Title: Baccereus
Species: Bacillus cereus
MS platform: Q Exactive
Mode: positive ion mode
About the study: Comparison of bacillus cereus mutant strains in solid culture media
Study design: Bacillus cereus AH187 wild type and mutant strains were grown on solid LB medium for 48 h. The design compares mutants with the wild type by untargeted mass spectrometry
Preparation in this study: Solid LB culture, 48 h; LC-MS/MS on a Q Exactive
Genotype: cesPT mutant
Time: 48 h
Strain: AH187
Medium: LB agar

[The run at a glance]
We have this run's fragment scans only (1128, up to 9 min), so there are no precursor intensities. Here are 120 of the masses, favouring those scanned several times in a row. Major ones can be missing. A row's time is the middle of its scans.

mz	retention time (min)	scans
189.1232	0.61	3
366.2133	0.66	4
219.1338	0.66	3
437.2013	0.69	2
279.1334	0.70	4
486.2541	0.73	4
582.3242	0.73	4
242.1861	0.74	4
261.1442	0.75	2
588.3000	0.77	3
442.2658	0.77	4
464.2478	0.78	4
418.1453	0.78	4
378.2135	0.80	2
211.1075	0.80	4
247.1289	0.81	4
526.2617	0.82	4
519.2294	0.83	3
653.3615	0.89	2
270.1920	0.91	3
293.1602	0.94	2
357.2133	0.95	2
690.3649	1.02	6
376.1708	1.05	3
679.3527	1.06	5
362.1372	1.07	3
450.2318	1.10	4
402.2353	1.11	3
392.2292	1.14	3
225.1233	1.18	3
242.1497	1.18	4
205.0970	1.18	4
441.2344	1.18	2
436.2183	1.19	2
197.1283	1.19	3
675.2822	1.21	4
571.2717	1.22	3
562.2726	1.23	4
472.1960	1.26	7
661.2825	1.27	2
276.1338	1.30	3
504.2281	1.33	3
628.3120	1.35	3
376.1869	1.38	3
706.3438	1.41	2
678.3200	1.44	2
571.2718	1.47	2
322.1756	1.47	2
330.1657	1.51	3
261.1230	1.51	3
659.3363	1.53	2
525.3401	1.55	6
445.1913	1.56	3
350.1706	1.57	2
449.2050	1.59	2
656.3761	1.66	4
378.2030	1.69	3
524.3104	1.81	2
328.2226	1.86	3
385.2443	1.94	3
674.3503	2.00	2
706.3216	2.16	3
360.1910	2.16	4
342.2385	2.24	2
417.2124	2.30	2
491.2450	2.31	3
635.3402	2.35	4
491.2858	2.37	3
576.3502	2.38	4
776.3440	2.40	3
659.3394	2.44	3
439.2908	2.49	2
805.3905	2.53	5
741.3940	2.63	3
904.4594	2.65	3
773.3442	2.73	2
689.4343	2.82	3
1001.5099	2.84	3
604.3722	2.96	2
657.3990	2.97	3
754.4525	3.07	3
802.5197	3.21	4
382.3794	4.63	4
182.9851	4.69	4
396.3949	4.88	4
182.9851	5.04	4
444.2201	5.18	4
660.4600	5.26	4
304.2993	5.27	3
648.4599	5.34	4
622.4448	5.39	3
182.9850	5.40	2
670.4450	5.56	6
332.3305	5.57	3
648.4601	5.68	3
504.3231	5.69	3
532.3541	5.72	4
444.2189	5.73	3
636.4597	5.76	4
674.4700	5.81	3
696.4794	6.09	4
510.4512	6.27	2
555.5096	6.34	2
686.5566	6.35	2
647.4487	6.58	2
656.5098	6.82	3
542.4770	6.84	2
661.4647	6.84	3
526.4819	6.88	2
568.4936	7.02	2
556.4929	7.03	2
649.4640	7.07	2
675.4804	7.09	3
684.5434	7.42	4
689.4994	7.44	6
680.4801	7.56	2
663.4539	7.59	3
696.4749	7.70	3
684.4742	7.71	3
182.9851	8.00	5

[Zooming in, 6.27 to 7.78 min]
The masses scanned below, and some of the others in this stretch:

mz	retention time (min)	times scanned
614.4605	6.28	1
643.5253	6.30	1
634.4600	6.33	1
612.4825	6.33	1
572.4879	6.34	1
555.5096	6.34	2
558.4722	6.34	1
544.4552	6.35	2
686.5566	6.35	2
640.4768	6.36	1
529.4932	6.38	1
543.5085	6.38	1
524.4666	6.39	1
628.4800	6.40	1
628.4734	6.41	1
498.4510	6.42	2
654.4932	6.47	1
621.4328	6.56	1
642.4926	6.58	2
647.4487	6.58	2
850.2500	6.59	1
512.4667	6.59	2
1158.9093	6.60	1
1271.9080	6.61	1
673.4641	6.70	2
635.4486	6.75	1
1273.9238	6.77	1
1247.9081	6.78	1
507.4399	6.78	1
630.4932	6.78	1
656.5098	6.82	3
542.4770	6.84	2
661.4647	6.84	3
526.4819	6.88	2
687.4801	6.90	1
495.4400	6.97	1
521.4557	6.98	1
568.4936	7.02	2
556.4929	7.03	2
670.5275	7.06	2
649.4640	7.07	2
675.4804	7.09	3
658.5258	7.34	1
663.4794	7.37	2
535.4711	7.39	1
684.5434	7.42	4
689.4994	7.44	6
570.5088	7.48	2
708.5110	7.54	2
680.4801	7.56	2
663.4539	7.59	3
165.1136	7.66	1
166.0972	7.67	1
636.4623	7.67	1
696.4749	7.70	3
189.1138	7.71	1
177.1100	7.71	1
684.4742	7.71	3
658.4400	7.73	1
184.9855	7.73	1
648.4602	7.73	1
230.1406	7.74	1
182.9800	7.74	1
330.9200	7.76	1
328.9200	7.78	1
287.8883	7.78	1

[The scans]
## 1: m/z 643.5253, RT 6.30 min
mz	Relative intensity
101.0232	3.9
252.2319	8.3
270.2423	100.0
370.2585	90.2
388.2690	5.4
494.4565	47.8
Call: C36H71N2O7+; most likely C36H67NO7 as [M+NH4]+. No structure assigned. Likely class: Fatty Acyls.
Possible structures for C36H67NO7 [M+NH4]+ (probability):
CCCCCCCCCCCCCCCC(=O)OCC(COC(=O)CCC(=O)O)NC(=O)CCCCCCCCCCCC (in silico), p=13%
none of these, p=87%
Peak assignments:
494.4565: C31H60NO3+
388.2690: C20H38NO6+
370.2585: C20H36NO5+
270.2423: C16H32NO2+
252.2319: C16H30NO+

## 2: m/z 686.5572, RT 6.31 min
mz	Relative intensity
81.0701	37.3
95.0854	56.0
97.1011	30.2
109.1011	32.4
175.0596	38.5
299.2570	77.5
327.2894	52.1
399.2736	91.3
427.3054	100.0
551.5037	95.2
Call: C39H76NO8+; most likely C39H72O8 as [M+NH4]+. No structure assigned.
Peak assignments:
551.5037: C35H67O4+
427.3054: C24H43O6+
399.2736: C22H39O6+
327.2894: C20H39O3+
299.2570: C18H35O3+
175.0596: C7H11O5+
109.1011: C8H13+
97.1011: C7H13+
95.0854: C7H11+
81.0701: C6H9+

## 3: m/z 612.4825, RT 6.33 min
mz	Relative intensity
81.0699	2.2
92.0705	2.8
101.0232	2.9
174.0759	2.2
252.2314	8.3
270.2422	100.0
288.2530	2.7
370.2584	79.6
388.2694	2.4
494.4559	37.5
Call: C35H66NO7+; most likely C35H65NO7 as [M+H]+. No structure assigned.
Peak assignments:
494.4559: C31H60NO3+
370.2584: C20H36NO5+
270.2422: C16H32NO2+
252.2314: C16H30NO+

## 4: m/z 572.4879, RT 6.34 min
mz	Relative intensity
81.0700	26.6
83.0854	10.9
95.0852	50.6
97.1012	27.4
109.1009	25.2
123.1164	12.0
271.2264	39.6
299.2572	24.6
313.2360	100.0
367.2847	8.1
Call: Best ion formula, uncertain: C33H66NO6+.
Peak assignments:
313.2360: C18H33O4+
299.2572: C18H35O3+
271.2264: C16H31O3+
123.1164: C9H15+
109.1009: C8H13+
97.1012: C7H13+
95.0852: C7H11+
83.0854: C6H11+
81.0700: C6H9+

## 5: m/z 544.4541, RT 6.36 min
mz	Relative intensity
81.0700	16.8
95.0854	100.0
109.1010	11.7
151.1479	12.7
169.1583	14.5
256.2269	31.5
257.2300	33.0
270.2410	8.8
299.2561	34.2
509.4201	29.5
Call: The ion is C31H62NO6+.
Peak assignments:
509.4201: C31H57O5+
299.2561: C18H35O3+
270.2410: C16H32NO2+
256.2269: C15H30NO2+
169.1583: C11H21O+
151.1479: C11H19+
109.1010: C8H13+
95.0854: C7H11+
81.0700: C6H9+

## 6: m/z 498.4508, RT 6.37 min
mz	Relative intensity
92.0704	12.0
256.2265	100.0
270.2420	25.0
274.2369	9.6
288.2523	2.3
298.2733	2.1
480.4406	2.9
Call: The ion is C30H60NO4+.
Peak assignments:
274.2369: C15H32NO3+
270.2420: C16H32NO2+
256.2265: C15H30NO2+
92.0704: C3H10NO2+

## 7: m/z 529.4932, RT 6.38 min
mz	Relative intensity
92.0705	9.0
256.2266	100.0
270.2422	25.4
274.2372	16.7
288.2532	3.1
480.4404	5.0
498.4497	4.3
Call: Best ion formula, uncertain: C31H65N2O4+.
Peak assignments:
498.4497: C30H60NO4+
480.4404: C30H58NO3+
274.2372: C15H32NO3+
270.2422: C16H32NO2+
256.2266: C15H30NO2+
92.0705: C3H10NO2+

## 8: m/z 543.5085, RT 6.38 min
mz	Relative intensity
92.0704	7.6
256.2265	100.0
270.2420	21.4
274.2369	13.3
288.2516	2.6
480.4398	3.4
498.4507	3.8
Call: Best ion formula, uncertain: C32H67N2O4+.
Peak assignments:
274.2369: C15H32NO3+
270.2420: C16H32NO2+
256.2265: C15H30NO2+
92.0704: C3H10NO2+

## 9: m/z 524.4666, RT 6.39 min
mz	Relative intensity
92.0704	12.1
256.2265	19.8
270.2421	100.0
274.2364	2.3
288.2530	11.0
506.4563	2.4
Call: C32H62NO4+; most likely C32H61NO4 as [M+H]+. No structure assigned.
Peak assignments:
288.2530: C16H34NO3+
270.2421: C16H32NO2+
256.2265: C15H30NO2+
92.0704: C3H10NO2+

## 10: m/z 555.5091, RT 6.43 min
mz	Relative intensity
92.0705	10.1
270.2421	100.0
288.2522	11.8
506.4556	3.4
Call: The ion is C33H67N2O4+.
Peak assignments:
288.2522: C16H34NO3+
270.2421: C16H32NO2+
92.0705: C3H10NO2+

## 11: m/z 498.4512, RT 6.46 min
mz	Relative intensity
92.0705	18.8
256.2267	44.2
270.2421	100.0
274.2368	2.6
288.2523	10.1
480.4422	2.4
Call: The ion is C30H60NO4+. Likely class: Fatty Acyls.
Peak assignments:
288.2523: C16H34NO3+
270.2421: C16H32NO2+
256.2267: C15H30NO2+
92.0705: C3H10NO2+

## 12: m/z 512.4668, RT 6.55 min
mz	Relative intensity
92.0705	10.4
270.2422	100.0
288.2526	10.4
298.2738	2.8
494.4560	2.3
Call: Best ion formula, uncertain: C31H62NO4+.
Peak assignments:
288.2526: C16H34NO3+
270.2422: C16H32NO2+
92.0705: C3H10NO2+

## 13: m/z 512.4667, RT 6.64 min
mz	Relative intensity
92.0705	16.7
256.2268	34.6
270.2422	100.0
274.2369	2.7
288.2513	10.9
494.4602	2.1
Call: Best ion formula, uncertain: C31H62NO4+.
Peak assignments:
288.2513: C16H34NO3+
270.2422: C16H32NO2+
256.2268: C15H30NO2+
92.0705: C3H10NO2+

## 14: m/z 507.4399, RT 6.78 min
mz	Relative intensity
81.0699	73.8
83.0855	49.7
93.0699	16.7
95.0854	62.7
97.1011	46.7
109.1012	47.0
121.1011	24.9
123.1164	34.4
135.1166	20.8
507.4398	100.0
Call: The ion is C32H59O4+.
Peak assignments:
507.4398: precursor
135.1166: C10H15+
123.1164: C9H15+
121.1011: C9H13+
109.1012: C8H13+
97.1011: C7H13+
95.0854: C7H11+
93.0699: C7H9+
83.0855: C6H11+
81.0699: C6H9+

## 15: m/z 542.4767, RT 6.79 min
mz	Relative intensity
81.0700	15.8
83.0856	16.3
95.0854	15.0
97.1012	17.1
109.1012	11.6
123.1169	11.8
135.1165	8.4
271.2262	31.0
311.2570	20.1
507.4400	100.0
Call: The fragments point to diacylglycerol: DG 13:0_16:1, C32H60O5, [M+NH4]+.
Peak assignments:
507.4400: C32H59O4+
311.2570: C19H35O3+
271.2262: C16H31O3+
135.1165: C10H15+
123.1169: C9H15+
109.1012: C8H13+
97.1012: C7H13+
95.0854: C7H11+
83.0856: C6H11+
81.0700: C6H9+

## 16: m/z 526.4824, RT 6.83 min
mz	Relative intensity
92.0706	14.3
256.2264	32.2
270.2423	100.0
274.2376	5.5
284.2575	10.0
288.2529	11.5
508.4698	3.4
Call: The ion is C32H64NO4+.
Peak assignments:
288.2529: C16H34NO3+
284.2575: C17H34NO2+
274.2376: C15H32NO3+
270.2423: C16H32NO2+
256.2264: C15H30NO2+
92.0706: C3H10NO2+

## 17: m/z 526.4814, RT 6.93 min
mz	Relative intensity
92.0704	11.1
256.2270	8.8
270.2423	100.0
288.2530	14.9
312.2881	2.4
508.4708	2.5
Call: The ion is C32H64NO4+.
Peak assignments:
288.2530: C16H34NO3+
270.2423: C16H32NO2+
256.2270: C15H30NO2+
92.0704: C3H10NO2+

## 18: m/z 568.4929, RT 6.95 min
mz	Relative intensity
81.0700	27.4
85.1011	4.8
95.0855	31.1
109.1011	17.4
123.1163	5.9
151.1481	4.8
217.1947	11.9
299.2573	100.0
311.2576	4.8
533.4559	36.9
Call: Best ion formula, uncertain: C34H66NO5+.
Peak assignments:
533.4559: C34H61O4+
311.2576: C19H35O3+
299.2573: C18H35O3+
217.1947: C16H25+
151.1481: C11H19+
123.1163: C9H15+
109.1011: C8H13+
95.0855: C7H11+
85.1011: C6H13+
81.0700: C6H9+

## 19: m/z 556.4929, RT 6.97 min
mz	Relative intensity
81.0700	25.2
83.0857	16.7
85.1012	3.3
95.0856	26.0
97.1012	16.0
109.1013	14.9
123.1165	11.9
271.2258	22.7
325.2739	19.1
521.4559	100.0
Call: Level 3: DG 13:0_17:1 | C33H62O5 | [M+NH4]+. Double-bond positions are not determined.
Peak assignments:
521.4559: C33H61O4+
325.2739: C20H37O3+
271.2258: C16H31O3+
123.1165: C9H15+
109.1013: C8H13+
97.1012: C7H13+
95.0856: C7H11+
83.0857: C6H11+
81.0700: C6H9+

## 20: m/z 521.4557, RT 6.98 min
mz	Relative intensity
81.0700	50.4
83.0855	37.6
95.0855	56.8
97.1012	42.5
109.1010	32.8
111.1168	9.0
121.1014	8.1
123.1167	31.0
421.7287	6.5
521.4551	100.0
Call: Appears at about the same time as scan 19, and the two masses fit one molecule, C33H62O5, as [M+NH4]+ there and [M+H-H2O]+ here. So this ion is probably C33H61O4+.
Peak assignments:
521.4551: precursor
123.1167: C9H15+
121.1014: C9H13+
111.1168: C8H15+
109.1010: C8H13+
97.1012: C7H13+
95.0855: C7H11+
83.0855: C6H11+
81.0700: C6H9+

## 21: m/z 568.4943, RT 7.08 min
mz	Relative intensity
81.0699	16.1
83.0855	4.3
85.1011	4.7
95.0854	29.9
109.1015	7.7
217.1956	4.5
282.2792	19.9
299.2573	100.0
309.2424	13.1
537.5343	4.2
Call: Lipid: DG 15:0_16:2 (C34H62O5, [M+NH4]+). Chain lengths come from the fragments; sn-positions and double-bond positions are open.
Peak assignments:
309.2424: C19H33O3+
299.2573: C18H35O3+
282.2792: C18H36NO+
217.1956: C16H25+
109.1015: C8H13+
95.0854: C7H11+
85.1011: C6H13+
83.0855: C6H11+
81.0699: C6H9+

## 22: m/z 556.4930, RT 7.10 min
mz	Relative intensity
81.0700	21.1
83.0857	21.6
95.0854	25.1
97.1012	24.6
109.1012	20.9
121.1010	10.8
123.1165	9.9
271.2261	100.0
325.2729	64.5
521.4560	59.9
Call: Lipid: DG 13:0_17:1 (C33H62O5, [M+NH4]+). Chain lengths come from the fragments; sn-positions and double-bond positions are open.
Peak assignments:
521.4560: C33H61O4+
325.2729: C20H37O3+
271.2261: C16H31O3+
123.1165: C9H15+
121.1010: C9H13+
109.1012: C8H13+
97.1012: C7H13+
95.0854: C7H11+
83.0857: C6H11+
81.0700: C6H9+

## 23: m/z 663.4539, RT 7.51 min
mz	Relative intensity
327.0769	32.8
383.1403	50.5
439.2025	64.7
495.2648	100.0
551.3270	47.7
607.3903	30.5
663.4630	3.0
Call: The ion is C42H64O4P+.
Peak assignments:
607.3903: C38H56O4P+
551.3270: C34H48O4P+
495.2648: C30H40O4P+
439.2025: C26H32O4P+
383.1403: C22H24O4P+
327.0769: C18H16O4P+

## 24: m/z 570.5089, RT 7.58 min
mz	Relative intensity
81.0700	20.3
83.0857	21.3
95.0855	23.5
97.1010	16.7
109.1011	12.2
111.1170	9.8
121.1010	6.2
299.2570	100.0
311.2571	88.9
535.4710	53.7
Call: DG 15:0_16:1, C34H64O5, [M+NH4]+; diacylglycerol by its class-specific fragments.
Peak assignments:
535.4710: C34H63O4+
311.2571: C19H35O3+
299.2570: C18H35O3+
121.1010: C9H13+
111.1170: C8H15+
109.1011: C8H13+
97.1010: C7H13+
95.0855: C7H11+
83.0857: C6H11+
81.0700: C6H9+

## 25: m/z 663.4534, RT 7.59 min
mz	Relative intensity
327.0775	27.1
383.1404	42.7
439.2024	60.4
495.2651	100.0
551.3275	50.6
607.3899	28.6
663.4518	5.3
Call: Neutral formula C42H63O4P ([M+H]+); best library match Tris(2,4-di-tert-butylphenyl)phosphate, SMILES CC(C)(C)c1ccc(OP(=O)(Oc2ccc(C(C)(C)C)cc2C(C)(C)C)Oc2ccc(C(C)(C)C)cc2C(C)(C)C)c(C(C)(C)C)c1. Stereochemistry is not determined.
Peak assignments:
663.4518: precursor
607.3899: C38H56O4P+
551.3275: C34H48O4P+
495.2651: C30H40O4P+
439.2024: C26H32O4P+
383.1404: C22H24O4P+

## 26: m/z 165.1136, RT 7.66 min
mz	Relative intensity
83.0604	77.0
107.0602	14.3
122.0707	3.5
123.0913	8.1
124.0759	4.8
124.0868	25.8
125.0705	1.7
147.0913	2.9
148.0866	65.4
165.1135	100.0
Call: The ion is C8H13N4+.
Peak assignments:
165.1135: precursor
148.0866: C8H10N3+
124.0868: C6H10N3+
123.0913: C7H11N2+
122.0707: C6H8N3+
107.0602: C6H7N2+
83.0604: C4H7N2+

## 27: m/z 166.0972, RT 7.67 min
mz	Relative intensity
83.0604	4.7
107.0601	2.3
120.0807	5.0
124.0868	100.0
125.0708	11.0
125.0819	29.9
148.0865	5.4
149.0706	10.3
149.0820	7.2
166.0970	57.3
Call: C8H12N3O+; most likely C8H11N3O as [M+H]+. No structure assigned.
Possible structures for C8H11N3O [M+H]+ (probability):
N-(2,5-dimethylpyrimidin-4-yl)acetamide, CC(=O)Nc1nc(C)ncc1C (in silico), p=9%
CC(=O)Nc1cnc(C)nc1C (in silico), p=4%
CC(=O)Nc1nc(C)cnc1C (in silico), p=4%
none of these, p=83%
Peak assignments:
166.0970: precursor
149.0706: C8H9N2O+
148.0865: C8H10N3+
125.0708: C6H9N2O+
124.0868: C6H10N3+
83.0604: C4H7N2+

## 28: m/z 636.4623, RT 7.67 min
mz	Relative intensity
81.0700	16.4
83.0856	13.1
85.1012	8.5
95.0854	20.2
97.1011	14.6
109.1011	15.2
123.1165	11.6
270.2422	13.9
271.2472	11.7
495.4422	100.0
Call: PE 28:0, C33H66NO8P, [M+H]+; phosphatidylethanolamine by its class-specific fragments. Only the total of carbons and double bonds is known.
Peak assignments:
495.4422: C31H59O4+
270.2422: C16H32NO2+
123.1165: C9H15+
109.1011: C8H13+
97.1011: C7H13+
95.0854: C7H11+
85.1012: C6H13+
83.0856: C6H11+
81.0700: C6H9+

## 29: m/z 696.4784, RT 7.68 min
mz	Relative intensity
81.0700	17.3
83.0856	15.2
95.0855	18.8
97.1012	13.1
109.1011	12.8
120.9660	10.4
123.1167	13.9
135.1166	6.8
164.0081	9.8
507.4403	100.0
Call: [M+NH4]+ of PG 29:1, C35H67O10P (rule-based lipid annotation).
Peak assignments:
507.4403: C32H59O4+
135.1166: C10H15+
123.1167: C9H15+
109.1011: C8H13+
97.1012: C7H13+
95.0855: C7H11+
83.0856: C6H11+
81.0700: C6H9+

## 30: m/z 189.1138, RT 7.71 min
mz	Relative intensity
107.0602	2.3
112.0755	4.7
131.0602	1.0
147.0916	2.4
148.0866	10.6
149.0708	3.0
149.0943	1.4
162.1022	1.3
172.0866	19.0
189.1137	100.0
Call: The ion is C10H13N4+.
Peak assignments:
189.1137: precursor
172.0866: C10H10N3+
162.1022: C9H12N3+
148.0866: C8H10N3+
147.0916: C9H11N2+
131.0602: C8H7N2+
107.0602: C6H7N2+

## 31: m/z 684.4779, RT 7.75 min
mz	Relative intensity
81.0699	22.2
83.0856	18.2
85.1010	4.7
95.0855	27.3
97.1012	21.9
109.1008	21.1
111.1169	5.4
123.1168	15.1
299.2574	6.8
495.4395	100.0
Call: Lipid: PG 28:0 (C34H67O10P, [M+NH4]+). Sum composition; the individual chains are not resolved.
Peak assignments:
495.4395: C31H59O4+
299.2574: C18H35O3+
123.1168: C9H15+
111.1169: C8H15+
109.1008: C8H13+
97.1012: C7H13+
95.0855: C7H11+
85.1010: C6H13+
83.0856: C6H11+
81.0699: C6H9+

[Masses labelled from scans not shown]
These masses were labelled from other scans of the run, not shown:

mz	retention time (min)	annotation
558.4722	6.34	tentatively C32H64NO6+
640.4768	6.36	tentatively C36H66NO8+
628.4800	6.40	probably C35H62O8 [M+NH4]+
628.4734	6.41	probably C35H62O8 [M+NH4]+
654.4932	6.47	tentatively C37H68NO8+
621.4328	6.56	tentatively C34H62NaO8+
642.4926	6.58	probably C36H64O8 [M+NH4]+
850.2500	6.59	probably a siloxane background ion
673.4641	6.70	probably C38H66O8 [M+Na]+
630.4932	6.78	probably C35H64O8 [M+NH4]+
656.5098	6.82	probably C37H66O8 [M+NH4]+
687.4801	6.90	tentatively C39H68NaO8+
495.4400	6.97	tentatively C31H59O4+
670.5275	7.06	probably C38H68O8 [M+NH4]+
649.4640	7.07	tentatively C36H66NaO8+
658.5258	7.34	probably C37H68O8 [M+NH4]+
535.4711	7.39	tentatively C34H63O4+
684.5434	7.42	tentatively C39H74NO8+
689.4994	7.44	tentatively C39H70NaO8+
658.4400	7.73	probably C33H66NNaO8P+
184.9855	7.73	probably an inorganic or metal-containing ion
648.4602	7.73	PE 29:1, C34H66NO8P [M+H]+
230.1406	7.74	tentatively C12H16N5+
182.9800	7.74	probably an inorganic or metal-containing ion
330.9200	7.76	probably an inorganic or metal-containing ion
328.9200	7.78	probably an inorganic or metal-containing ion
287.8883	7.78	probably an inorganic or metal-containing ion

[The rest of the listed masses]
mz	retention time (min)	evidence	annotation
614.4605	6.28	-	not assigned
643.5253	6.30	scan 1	probably C36H67NO7 [M+NH4]+
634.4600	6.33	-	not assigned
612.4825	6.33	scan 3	probably C35H65NO7 [M+H]+
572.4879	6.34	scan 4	tentatively C33H66NO6+
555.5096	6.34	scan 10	C33H67N2O4+
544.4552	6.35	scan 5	C31H62NO6+
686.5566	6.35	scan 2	probably C39H72O8 [M+NH4]+
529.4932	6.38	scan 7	tentatively C31H65N2O4+
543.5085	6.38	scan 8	tentatively C32H67N2O4+
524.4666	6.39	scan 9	probably C32H61NO4 [M+H]+
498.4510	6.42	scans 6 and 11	C30H60NO4+
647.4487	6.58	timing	probably [M+Na]+ of the molecule that gives 642.4926 (C36H64O8)
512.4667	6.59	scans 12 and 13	tentatively C31H62NO4+
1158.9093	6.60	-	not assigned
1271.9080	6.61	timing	probably [2M+Na]+ of the molecule that gives 642.4926 (C36H64O8)
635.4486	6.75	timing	probably [M+Na]+ of the molecule that gives 630.4932 (C35H64O8)
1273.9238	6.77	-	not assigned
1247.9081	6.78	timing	probably [2M+Na]+ of the molecule that gives 630.4932 (C35H64O8)
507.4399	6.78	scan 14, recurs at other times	C32H59O4+ (perhaps background, or a peak's tail)
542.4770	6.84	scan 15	DG 13:0_16:1, C32H60O5 [M+NH4]+
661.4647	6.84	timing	probably [M+Na]+ of the molecule that gives 656.5098 (C37H66O8)
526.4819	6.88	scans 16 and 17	C32H64NO4+
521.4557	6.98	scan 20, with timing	probably [M+H-H2O]+ of the molecule that gives 556.4929 (DG 13:0_17:1)
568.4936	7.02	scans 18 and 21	DG 15:0_16:2, C34H62O5 [M+NH4]+
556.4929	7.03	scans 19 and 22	DG 13:0_17:1, C33H62O5 [M+NH4]+
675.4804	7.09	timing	probably [M+Na]+ of the molecule that gives 670.5275 (C38H68O8)
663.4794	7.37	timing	probably [M+Na]+ of the molecule that gives 658.5258 (C37H68O8)
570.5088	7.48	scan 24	DG 15:0_16:1, C34H64O5 [M+NH4]+
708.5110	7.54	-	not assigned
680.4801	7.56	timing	probably [M+NH4]+ of the molecule that gives 663.4539 (putatively Tris(2,4-di-tert-butylphenyl)phosphate), usually a lab contaminant
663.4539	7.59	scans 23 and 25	putatively Tris(2,4-di-tert-butylphenyl)phosphate, C42H63O4P [M+H]+, usually a lab contaminant
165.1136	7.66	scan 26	C8H13N4+
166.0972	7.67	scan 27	probably C8H11N3O [M+H]+
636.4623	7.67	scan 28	PE 28:0, C33H66NO8P [M+H]+
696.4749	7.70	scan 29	PG 29:1 or its isomer BMP, C35H67O10P [M+NH4]+
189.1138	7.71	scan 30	C10H13N4+
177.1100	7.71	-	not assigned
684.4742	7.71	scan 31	PG 28:0 or its isomer BMP, C34H67O10P [M+NH4]+

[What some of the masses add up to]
- At 6.58 min, 3 masses probably come from one molecule, C36H64O8: 642.4926 [M+NH4]+, 647.4487 [M+Na]+ and 1271.9080 [2M+Na]+.
- At 6.78 min, 3 masses probably come from one molecule, C35H64O8: 630.4932 [M+NH4]+, 635.4486 [M+Na]+ and 1247.9081 [2M+Na]+.
- At 6.82 min, 2 masses probably come from one molecule, C37H66O8: 656.5098 [M+NH4]+ and 661.4647 [M+Na]+.
- At 7.03 min, 2 masses probably come from one molecule, DG 13:0_17:1 (C33H62O5): 556.4929 [M+NH4]+ and 521.4557 [M+H-H2O]+.
- At 7.06 min, 2 masses probably come from one molecule, C38H68O8: 670.5275 [M+NH4]+ and 675.4804 [M+Na]+.
- At 7.34 min, 2 masses probably come from one molecule, C37H68O8: 658.5258 [M+NH4]+ and 663.4794 [M+Na]+.
- At 7.59 min, 2 masses probably come from one molecule, putatively Tris(2,4-di-tert-butylphenyl)phosphate (C42H63O4P), usually a lab contaminant: 663.4539 [M+H]+ and 680.4801 [M+NH4]+.